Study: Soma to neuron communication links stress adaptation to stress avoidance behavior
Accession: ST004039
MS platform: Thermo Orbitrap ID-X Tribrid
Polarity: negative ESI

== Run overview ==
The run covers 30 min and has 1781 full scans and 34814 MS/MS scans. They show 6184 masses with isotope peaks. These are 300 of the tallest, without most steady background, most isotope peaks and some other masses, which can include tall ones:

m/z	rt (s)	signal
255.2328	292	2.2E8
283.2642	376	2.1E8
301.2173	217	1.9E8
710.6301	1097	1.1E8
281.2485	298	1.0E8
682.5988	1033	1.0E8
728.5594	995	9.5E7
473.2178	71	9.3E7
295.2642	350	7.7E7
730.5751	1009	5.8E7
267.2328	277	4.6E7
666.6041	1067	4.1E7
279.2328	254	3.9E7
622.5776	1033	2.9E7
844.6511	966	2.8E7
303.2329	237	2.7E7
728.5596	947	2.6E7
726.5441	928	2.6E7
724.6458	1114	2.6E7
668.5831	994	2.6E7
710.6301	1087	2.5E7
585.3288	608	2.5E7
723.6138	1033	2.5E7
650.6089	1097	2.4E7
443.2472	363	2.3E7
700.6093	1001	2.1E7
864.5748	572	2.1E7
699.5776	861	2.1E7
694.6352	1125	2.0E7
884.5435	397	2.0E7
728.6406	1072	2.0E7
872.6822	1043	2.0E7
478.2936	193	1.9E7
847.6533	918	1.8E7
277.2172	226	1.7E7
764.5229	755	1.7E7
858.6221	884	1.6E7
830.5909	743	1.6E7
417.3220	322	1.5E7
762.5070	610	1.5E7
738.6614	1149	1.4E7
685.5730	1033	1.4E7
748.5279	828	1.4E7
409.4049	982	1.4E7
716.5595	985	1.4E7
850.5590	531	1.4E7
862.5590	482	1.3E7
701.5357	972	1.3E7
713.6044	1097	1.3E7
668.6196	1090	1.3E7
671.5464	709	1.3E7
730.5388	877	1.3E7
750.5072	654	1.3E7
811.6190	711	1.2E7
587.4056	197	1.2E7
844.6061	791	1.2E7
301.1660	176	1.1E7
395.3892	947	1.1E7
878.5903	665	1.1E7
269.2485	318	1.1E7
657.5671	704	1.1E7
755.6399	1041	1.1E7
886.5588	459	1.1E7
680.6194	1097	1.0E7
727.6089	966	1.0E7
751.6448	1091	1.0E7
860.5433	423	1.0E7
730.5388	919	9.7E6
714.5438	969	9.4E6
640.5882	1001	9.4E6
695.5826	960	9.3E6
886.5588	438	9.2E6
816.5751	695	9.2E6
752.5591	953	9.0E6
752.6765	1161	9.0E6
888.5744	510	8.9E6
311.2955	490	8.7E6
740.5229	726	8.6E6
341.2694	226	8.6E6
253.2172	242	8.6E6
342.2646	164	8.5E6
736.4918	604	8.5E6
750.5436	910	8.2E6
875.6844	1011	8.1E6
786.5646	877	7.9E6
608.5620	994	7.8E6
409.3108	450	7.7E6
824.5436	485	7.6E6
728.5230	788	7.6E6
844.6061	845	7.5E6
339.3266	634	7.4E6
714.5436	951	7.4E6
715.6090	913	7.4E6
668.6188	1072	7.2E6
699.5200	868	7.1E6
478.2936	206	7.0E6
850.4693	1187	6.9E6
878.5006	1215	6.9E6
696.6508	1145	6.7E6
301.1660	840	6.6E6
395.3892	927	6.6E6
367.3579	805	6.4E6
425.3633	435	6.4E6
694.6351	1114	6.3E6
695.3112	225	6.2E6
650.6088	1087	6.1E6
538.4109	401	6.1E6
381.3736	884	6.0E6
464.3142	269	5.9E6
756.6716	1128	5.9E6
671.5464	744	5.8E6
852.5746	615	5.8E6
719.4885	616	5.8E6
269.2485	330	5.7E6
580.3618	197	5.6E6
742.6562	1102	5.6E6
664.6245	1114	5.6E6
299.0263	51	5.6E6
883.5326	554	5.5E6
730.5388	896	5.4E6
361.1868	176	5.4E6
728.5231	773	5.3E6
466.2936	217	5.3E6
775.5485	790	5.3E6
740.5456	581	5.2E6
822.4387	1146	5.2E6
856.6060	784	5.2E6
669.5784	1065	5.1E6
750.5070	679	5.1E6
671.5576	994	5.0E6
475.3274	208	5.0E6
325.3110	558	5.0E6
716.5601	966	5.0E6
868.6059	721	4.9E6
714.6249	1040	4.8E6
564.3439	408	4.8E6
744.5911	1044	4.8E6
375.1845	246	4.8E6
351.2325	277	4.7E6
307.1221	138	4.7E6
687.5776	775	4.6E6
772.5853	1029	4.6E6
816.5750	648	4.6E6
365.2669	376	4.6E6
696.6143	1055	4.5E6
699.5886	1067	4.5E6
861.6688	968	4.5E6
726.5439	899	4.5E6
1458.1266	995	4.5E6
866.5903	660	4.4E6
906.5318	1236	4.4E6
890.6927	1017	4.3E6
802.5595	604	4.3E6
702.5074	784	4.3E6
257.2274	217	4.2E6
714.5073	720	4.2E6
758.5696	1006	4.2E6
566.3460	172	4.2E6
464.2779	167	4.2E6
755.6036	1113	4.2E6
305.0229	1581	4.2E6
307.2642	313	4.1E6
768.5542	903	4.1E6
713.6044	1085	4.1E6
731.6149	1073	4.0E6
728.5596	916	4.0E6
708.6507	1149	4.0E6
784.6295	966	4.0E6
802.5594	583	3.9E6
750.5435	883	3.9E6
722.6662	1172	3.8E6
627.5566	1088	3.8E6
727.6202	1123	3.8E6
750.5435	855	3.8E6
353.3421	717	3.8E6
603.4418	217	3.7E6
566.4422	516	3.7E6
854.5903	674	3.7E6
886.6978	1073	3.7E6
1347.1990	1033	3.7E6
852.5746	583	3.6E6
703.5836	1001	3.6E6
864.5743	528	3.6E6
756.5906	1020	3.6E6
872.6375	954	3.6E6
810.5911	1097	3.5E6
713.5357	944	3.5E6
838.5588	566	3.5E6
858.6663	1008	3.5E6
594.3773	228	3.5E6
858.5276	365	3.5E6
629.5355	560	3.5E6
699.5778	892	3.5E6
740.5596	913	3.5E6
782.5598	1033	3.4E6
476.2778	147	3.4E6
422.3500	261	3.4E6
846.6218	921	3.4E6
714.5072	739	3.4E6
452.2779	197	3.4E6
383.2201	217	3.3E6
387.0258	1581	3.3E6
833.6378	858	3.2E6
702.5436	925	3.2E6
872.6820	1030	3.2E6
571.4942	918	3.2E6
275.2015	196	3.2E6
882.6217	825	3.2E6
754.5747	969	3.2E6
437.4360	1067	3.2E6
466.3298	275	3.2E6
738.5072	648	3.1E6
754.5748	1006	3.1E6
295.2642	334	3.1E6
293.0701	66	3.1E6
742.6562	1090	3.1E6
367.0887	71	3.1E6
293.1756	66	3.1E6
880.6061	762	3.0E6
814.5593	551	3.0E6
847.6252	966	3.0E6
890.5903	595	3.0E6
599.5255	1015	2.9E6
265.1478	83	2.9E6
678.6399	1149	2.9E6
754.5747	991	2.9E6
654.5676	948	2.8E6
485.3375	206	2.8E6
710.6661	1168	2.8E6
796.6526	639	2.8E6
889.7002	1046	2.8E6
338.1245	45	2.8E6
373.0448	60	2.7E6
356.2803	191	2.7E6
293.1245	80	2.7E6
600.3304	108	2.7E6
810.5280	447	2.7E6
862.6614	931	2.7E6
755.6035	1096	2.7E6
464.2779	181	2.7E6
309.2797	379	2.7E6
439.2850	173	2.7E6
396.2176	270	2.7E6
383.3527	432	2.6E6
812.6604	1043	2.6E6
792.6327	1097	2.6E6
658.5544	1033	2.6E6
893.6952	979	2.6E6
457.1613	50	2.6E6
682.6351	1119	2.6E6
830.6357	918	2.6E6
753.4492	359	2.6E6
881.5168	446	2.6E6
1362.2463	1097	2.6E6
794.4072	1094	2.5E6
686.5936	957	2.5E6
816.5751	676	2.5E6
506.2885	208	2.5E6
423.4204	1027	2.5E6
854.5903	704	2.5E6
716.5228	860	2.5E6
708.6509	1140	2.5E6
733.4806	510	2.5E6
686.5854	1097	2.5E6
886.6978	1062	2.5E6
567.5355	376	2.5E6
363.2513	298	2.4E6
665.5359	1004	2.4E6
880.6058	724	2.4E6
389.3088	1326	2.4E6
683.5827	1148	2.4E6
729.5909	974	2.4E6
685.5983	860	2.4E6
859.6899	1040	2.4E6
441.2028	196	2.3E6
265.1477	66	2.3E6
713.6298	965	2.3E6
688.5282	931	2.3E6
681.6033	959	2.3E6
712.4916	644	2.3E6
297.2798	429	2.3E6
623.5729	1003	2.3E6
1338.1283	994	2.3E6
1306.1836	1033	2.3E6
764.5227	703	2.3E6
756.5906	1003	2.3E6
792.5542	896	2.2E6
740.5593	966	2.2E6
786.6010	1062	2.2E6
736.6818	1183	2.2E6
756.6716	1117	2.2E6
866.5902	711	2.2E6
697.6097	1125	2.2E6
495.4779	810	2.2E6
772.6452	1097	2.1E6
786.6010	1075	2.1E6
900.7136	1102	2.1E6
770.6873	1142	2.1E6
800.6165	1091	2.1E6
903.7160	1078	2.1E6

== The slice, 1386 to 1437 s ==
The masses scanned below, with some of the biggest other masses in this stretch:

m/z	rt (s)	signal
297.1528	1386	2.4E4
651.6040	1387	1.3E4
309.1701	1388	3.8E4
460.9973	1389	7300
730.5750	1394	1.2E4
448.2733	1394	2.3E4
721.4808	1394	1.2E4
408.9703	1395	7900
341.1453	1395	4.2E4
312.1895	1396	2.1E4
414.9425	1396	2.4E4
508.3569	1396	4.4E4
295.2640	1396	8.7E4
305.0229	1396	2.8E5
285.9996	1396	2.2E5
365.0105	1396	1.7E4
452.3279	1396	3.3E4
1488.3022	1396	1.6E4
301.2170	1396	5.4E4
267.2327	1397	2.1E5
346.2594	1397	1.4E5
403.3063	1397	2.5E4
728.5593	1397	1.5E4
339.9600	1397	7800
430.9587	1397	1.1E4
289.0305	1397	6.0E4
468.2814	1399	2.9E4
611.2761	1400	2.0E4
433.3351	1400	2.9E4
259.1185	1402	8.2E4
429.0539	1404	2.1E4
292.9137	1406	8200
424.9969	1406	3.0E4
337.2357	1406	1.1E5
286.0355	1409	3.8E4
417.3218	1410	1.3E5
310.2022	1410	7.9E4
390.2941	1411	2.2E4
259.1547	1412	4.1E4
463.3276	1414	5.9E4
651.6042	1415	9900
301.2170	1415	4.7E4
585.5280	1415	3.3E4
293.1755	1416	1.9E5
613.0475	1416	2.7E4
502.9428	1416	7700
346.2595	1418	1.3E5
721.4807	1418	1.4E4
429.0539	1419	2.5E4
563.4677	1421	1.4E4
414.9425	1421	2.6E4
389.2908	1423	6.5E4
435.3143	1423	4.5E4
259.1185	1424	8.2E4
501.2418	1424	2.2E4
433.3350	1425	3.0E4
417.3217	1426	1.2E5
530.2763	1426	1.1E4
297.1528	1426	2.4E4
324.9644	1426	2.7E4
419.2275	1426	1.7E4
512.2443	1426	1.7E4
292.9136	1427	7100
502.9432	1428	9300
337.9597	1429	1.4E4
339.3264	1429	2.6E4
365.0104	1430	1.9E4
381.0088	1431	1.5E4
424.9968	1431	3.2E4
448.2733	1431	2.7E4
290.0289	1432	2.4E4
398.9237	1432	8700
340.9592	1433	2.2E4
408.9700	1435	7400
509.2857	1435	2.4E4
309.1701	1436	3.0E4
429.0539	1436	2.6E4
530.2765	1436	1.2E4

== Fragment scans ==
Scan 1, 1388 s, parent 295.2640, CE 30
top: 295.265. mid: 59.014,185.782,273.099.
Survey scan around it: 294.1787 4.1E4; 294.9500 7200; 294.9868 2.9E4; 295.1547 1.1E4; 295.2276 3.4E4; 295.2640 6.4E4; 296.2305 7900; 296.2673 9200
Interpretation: Ion formula probably C19H35O2-. This scan alone may not settle the call. The spectrum may be mixed.

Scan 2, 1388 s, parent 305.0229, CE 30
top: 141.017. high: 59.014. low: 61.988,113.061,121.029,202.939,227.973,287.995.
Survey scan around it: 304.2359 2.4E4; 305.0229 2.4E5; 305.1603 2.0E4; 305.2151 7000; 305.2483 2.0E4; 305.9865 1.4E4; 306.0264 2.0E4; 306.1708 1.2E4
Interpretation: Probably not a sample metabolite as such: salt cluster ion, C8H12O8Na3-. Confidence 0.97.

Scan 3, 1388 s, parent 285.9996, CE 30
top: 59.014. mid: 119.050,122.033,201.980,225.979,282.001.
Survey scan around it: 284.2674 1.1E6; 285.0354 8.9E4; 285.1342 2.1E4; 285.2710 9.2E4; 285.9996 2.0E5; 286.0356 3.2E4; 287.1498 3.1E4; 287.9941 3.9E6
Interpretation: Losses from the precursor: C2H4O2 to 225.979. Formula candidates: C5H10N3O7P2-, score 0.14; C6H10ClN3O6P-, score 0.13. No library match.

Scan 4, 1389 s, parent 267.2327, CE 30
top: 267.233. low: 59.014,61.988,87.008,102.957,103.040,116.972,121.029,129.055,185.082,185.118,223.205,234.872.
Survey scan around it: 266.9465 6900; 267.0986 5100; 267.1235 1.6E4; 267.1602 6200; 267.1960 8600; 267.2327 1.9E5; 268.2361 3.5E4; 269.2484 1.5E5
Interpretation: Ion formula probably C17H31O2-.

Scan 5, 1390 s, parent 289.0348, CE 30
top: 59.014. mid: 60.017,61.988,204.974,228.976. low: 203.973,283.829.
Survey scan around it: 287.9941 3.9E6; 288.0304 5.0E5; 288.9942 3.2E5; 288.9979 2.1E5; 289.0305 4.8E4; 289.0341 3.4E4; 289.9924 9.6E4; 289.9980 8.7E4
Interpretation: Formula candidates: C14H9O7-, score 0.60. The first would be C14H10O7 as [M-H]-. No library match. The spectrum may be mixed.

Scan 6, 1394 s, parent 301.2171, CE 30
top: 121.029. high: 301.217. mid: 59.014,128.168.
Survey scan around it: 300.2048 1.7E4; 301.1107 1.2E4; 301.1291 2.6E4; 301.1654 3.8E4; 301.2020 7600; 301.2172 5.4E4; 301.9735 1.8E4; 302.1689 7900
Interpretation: Composition C20H29O2-; not identified further. Confidence 0.97.

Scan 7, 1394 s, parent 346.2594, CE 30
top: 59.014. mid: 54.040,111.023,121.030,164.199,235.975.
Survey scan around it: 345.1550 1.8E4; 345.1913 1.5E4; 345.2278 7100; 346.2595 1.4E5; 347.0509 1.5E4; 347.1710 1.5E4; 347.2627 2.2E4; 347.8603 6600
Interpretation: Composition C18H36NO5-; not identified further. Confidence 0.98.
Possible structures for C16H33NO3 [M+CH3COO]- (probability): Lauryl diethanolamide, CCCCCCCCCCCC(=O)N(CCO)CCO (0.28); N-[2-(2-hydroxyethoxy)ethyl]dodecanamide, CCCCCCCCCCCC(=O)NCCOCCO (0.04); none of these (0.68)

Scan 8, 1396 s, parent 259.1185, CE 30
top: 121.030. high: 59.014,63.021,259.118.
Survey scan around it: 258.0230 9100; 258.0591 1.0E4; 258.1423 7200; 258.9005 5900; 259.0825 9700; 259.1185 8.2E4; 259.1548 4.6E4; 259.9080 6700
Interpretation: Composition C12H19O6-; not identified further. Confidence 0.93.

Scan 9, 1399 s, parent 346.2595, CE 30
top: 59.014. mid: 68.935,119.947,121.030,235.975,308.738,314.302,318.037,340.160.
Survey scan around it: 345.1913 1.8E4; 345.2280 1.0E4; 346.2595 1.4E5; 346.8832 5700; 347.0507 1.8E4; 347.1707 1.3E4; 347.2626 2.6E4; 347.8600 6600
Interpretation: Composition C18H36NO5-; not identified further. Confidence 0.98.
Possible structures for C16H33NO3 [M+CH3COO]- (probability): Lauryl diethanolamide, CCCCCCCCCCCC(=O)N(CCO)CCO (0.28); N-[2-(2-hydroxyethoxy)ethyl]dodecanamide, CCCCCCCCCCCC(=O)NCCOCCO (0.04); none of these (0.68)

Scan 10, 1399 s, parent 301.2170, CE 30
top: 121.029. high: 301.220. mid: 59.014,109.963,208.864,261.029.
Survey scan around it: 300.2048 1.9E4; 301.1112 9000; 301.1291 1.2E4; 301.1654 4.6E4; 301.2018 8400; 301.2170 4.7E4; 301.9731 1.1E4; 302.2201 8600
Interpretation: Composition C20H29O2-; not identified further. Confidence 0.98.

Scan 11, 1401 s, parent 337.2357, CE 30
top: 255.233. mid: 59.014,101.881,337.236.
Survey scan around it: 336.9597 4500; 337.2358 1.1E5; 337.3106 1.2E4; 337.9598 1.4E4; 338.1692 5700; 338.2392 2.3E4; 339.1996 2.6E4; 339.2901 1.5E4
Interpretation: Composition C18H34NaO4-; not identified further. This ion alone may not settle the call. Confidence 0.91.

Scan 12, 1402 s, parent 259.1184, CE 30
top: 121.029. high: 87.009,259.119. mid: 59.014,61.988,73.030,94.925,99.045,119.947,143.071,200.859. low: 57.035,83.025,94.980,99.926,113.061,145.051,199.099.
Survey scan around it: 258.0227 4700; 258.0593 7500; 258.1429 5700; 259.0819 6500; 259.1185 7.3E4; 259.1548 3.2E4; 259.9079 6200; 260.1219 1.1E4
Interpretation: Composition C12H19O6-; not identified further. Confidence 0.97.

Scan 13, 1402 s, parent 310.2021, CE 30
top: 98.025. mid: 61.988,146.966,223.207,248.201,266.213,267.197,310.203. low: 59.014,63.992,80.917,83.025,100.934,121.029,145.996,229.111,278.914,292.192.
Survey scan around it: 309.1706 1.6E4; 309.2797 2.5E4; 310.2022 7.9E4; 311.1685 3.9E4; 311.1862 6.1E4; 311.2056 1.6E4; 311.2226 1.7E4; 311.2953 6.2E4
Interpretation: Ion formula probably C17H28NO4-. Confidence 0.86.

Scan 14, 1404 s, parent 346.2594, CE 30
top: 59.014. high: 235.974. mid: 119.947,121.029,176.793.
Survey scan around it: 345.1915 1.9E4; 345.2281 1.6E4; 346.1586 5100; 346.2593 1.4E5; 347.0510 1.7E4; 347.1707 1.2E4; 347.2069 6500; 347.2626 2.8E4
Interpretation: Composition C18H36NO5-; not identified further. Confidence 0.98.
Possible structures for C16H33NO3 [M+CH3COO]- (probability): Lauryl diethanolamide, CCCCCCCCCCCC(=O)N(CCO)CCO (0.28); N-[2-(2-hydroxyethoxy)ethyl]dodecanamide, CCCCCCCCCCCC(=O)NCCOCCO (0.04); none of these (0.68)

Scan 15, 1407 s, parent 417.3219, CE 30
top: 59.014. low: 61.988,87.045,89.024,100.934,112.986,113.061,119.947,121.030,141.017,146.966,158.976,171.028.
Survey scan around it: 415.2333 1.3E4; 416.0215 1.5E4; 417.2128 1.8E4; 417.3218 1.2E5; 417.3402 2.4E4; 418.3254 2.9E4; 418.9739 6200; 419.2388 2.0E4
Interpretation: Composition C23H45O6-; not identified further. Confidence 0.96.

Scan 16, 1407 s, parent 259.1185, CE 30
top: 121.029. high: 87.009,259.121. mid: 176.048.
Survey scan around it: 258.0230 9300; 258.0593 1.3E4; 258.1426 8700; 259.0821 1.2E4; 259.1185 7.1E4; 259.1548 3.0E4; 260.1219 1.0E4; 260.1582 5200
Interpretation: Composition C12H19O6-; not identified further. Confidence 0.92.

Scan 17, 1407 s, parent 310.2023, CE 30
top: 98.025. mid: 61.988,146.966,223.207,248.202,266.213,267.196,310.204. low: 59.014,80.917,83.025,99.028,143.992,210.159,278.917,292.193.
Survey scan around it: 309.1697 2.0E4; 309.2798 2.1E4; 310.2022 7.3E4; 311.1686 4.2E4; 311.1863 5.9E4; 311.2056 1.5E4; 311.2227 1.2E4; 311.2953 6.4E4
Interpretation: Ion formula probably C17H28NO4-. Confidence 0.86.

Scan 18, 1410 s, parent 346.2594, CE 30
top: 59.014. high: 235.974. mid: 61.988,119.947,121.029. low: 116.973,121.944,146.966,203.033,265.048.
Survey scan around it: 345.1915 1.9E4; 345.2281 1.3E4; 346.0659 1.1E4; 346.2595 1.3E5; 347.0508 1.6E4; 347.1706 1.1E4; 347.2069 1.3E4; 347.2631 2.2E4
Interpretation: Composition C18H36NO5-; not identified further. Confidence 0.98.
Possible structures for C16H33NO3 [M+CH3COO]- (probability): Lauryl diethanolamide, CCCCCCCCCCCC(=O)N(CCO)CCO (0.28); N-[2-(2-hydroxyethoxy)ethyl]dodecanamide, CCCCCCCCCCCC(=O)NCCOCCO (0.04); none of these (0.68)

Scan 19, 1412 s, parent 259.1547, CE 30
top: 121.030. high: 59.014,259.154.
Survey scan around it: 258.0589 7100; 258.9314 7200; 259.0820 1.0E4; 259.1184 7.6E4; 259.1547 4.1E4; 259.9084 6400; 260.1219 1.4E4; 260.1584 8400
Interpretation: Composition C13H23O5-; not identified further. Confidence 0.97.

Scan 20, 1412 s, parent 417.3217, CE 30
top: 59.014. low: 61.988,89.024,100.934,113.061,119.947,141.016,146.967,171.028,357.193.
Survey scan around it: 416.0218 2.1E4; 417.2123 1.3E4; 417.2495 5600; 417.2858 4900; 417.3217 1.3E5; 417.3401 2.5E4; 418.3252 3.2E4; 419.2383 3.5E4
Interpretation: Composition C23H45O6-; not identified further. Confidence 0.96.

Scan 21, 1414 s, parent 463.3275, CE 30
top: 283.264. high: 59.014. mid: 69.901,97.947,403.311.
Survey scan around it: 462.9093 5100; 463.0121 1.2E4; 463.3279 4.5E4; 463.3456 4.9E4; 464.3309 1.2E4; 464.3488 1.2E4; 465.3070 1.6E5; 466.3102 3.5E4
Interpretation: Composition C24H47O8-; not identified further. This ion alone may not settle the call. Confidence 0.91.

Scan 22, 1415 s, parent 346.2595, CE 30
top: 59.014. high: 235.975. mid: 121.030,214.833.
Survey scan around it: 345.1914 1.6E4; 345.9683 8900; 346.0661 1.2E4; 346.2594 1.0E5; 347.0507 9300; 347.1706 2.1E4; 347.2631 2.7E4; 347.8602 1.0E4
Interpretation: Composition C18H36NO5-; not identified further. Confidence 0.98.
Possible structures for C16H33NO3 [M+CH3COO]- (probability): Lauryl diethanolamide, CCCCCCCCCCCC(=O)N(CCO)CCO (0.28); N-[2-(2-hydroxyethoxy)ethyl]dodecanamide, CCCCCCCCCCCC(=O)NCCOCCO (0.04); none of these (0.68)

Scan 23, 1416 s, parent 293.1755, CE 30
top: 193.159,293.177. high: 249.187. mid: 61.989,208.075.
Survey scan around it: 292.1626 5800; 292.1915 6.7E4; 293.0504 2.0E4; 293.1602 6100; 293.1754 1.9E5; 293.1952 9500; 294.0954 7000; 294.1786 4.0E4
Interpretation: Composition C17H25O4-; not identified further. Confidence 0.99.

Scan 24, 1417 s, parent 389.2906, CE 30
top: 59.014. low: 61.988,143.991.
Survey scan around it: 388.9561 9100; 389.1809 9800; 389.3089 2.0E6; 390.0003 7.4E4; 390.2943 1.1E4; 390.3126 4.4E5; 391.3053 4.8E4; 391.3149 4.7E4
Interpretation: Composition C21H41O6-; not identified further. Confidence 0.93.

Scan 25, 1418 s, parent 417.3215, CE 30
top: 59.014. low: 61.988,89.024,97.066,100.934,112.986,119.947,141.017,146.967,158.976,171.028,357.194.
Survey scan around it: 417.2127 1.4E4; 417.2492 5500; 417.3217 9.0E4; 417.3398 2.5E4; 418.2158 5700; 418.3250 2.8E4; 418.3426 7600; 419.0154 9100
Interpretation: Composition C23H45O6-; not identified further. Confidence 0.96.

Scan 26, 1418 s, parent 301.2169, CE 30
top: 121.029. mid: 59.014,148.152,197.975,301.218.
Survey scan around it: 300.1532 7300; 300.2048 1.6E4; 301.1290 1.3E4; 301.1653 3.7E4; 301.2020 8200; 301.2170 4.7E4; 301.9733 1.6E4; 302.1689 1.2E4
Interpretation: Composition C20H29O2-; not identified further. Confidence 0.96.

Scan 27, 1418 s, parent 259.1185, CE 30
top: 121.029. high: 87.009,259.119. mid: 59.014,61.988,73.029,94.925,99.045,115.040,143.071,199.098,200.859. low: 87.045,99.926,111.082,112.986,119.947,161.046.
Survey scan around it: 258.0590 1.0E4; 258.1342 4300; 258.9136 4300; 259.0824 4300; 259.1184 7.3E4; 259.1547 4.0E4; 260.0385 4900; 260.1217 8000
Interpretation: Composition C12H19O6-; not identified further. Confidence 0.97.

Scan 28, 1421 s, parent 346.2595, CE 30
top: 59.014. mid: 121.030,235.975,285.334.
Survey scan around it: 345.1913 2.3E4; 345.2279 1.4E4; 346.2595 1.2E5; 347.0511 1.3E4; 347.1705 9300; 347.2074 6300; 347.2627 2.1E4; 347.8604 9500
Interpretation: Composition C18H36NO5-; not identified further. Confidence 0.98.
Possible structures for C16H33NO3 [M+CH3COO]- (probability): Lauryl diethanolamide, CCCCCCCCCCCC(=O)N(CCO)CCO (0.28); N-[2-(2-hydroxyethoxy)ethyl]dodecanamide, CCCCCCCCCCCC(=O)NCCOCCO (0.04); none of these (0.68)

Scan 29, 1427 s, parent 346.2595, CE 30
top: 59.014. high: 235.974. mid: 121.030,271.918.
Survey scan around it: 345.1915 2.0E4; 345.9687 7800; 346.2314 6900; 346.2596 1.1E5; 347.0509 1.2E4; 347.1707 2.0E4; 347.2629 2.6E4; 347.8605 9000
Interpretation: Composition C18H36NO5-; not identified further. Confidence 0.98.
Possible structures for C16H33NO3 [M+CH3COO]- (probability): Lauryl diethanolamide, CCCCCCCCCCCC(=O)N(CCO)CCO (0.28); N-[2-(2-hydroxyethoxy)ethyl]dodecanamide, CCCCCCCCCCCC(=O)NCCOCCO (0.04); none of these (0.68)

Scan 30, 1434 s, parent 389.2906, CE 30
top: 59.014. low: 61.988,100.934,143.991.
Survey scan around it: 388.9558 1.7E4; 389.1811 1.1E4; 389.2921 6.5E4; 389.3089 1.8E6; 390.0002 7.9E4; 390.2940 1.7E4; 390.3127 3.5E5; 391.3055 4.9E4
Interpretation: Composition C21H41O6-; not identified further. Confidence 0.91.

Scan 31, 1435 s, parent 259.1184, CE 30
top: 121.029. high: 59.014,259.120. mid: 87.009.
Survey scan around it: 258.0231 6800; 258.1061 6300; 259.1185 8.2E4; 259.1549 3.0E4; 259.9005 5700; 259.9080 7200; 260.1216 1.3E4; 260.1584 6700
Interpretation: Composition C12H19O6-; not identified further. Confidence 0.94.

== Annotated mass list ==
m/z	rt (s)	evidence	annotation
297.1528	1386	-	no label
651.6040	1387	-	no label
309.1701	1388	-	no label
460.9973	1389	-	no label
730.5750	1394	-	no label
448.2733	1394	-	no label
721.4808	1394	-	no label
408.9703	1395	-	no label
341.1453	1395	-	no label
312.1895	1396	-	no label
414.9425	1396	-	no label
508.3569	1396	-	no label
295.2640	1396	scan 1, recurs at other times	tentatively C19H35O2- (the spectrum may be mixed) (perhaps background, or a peak's tail)
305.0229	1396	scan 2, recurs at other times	probably a salt cluster ion (perhaps background, or a peak's tail)
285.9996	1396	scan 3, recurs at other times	no label (perhaps background, or a peak's tail)
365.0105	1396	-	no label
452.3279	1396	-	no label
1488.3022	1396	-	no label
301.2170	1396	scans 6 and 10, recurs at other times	C20H29O2- (perhaps background, or a peak's tail)
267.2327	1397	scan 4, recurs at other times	tentatively C17H31O2- (perhaps background, or a peak's tail)
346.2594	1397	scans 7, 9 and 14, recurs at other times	C18H36NO5- (perhaps background, or a peak's tail)
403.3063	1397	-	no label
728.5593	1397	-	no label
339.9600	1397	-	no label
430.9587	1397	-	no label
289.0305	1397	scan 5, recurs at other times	no label (perhaps background, or a peak's tail)
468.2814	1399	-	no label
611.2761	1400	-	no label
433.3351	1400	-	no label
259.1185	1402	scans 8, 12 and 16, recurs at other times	C12H19O6- (perhaps background, or a peak's tail)
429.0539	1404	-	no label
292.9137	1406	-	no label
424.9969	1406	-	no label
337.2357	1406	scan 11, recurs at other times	probably C18H34NaO4- (perhaps background, or a peak's tail)
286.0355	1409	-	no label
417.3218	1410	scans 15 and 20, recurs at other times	C23H45O6- (perhaps background, or a peak's tail)
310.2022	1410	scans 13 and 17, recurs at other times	tentatively C17H28NO4- (perhaps background, or a peak's tail)
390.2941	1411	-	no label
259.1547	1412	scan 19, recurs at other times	C13H23O5- (perhaps background, or a peak's tail)
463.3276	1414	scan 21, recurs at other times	probably C24H47O8- (perhaps background, or a peak's tail)
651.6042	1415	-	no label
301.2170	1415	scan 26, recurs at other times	C20H29O2- (perhaps background, or a peak's tail)
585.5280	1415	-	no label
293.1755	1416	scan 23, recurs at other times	C17H25O4- (perhaps background, or a peak's tail)
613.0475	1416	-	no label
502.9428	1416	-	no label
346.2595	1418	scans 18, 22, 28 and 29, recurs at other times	C18H36NO5- (perhaps background, or a peak's tail)
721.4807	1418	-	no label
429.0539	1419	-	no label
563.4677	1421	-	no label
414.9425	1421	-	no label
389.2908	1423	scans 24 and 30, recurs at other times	C21H41O6- (perhaps background, or a peak's tail)
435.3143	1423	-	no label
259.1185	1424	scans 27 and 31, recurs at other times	C12H19O6- (perhaps background, or a peak's tail)
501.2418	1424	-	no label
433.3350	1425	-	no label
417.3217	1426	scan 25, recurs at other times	C23H45O6- (perhaps background, or a peak's tail)
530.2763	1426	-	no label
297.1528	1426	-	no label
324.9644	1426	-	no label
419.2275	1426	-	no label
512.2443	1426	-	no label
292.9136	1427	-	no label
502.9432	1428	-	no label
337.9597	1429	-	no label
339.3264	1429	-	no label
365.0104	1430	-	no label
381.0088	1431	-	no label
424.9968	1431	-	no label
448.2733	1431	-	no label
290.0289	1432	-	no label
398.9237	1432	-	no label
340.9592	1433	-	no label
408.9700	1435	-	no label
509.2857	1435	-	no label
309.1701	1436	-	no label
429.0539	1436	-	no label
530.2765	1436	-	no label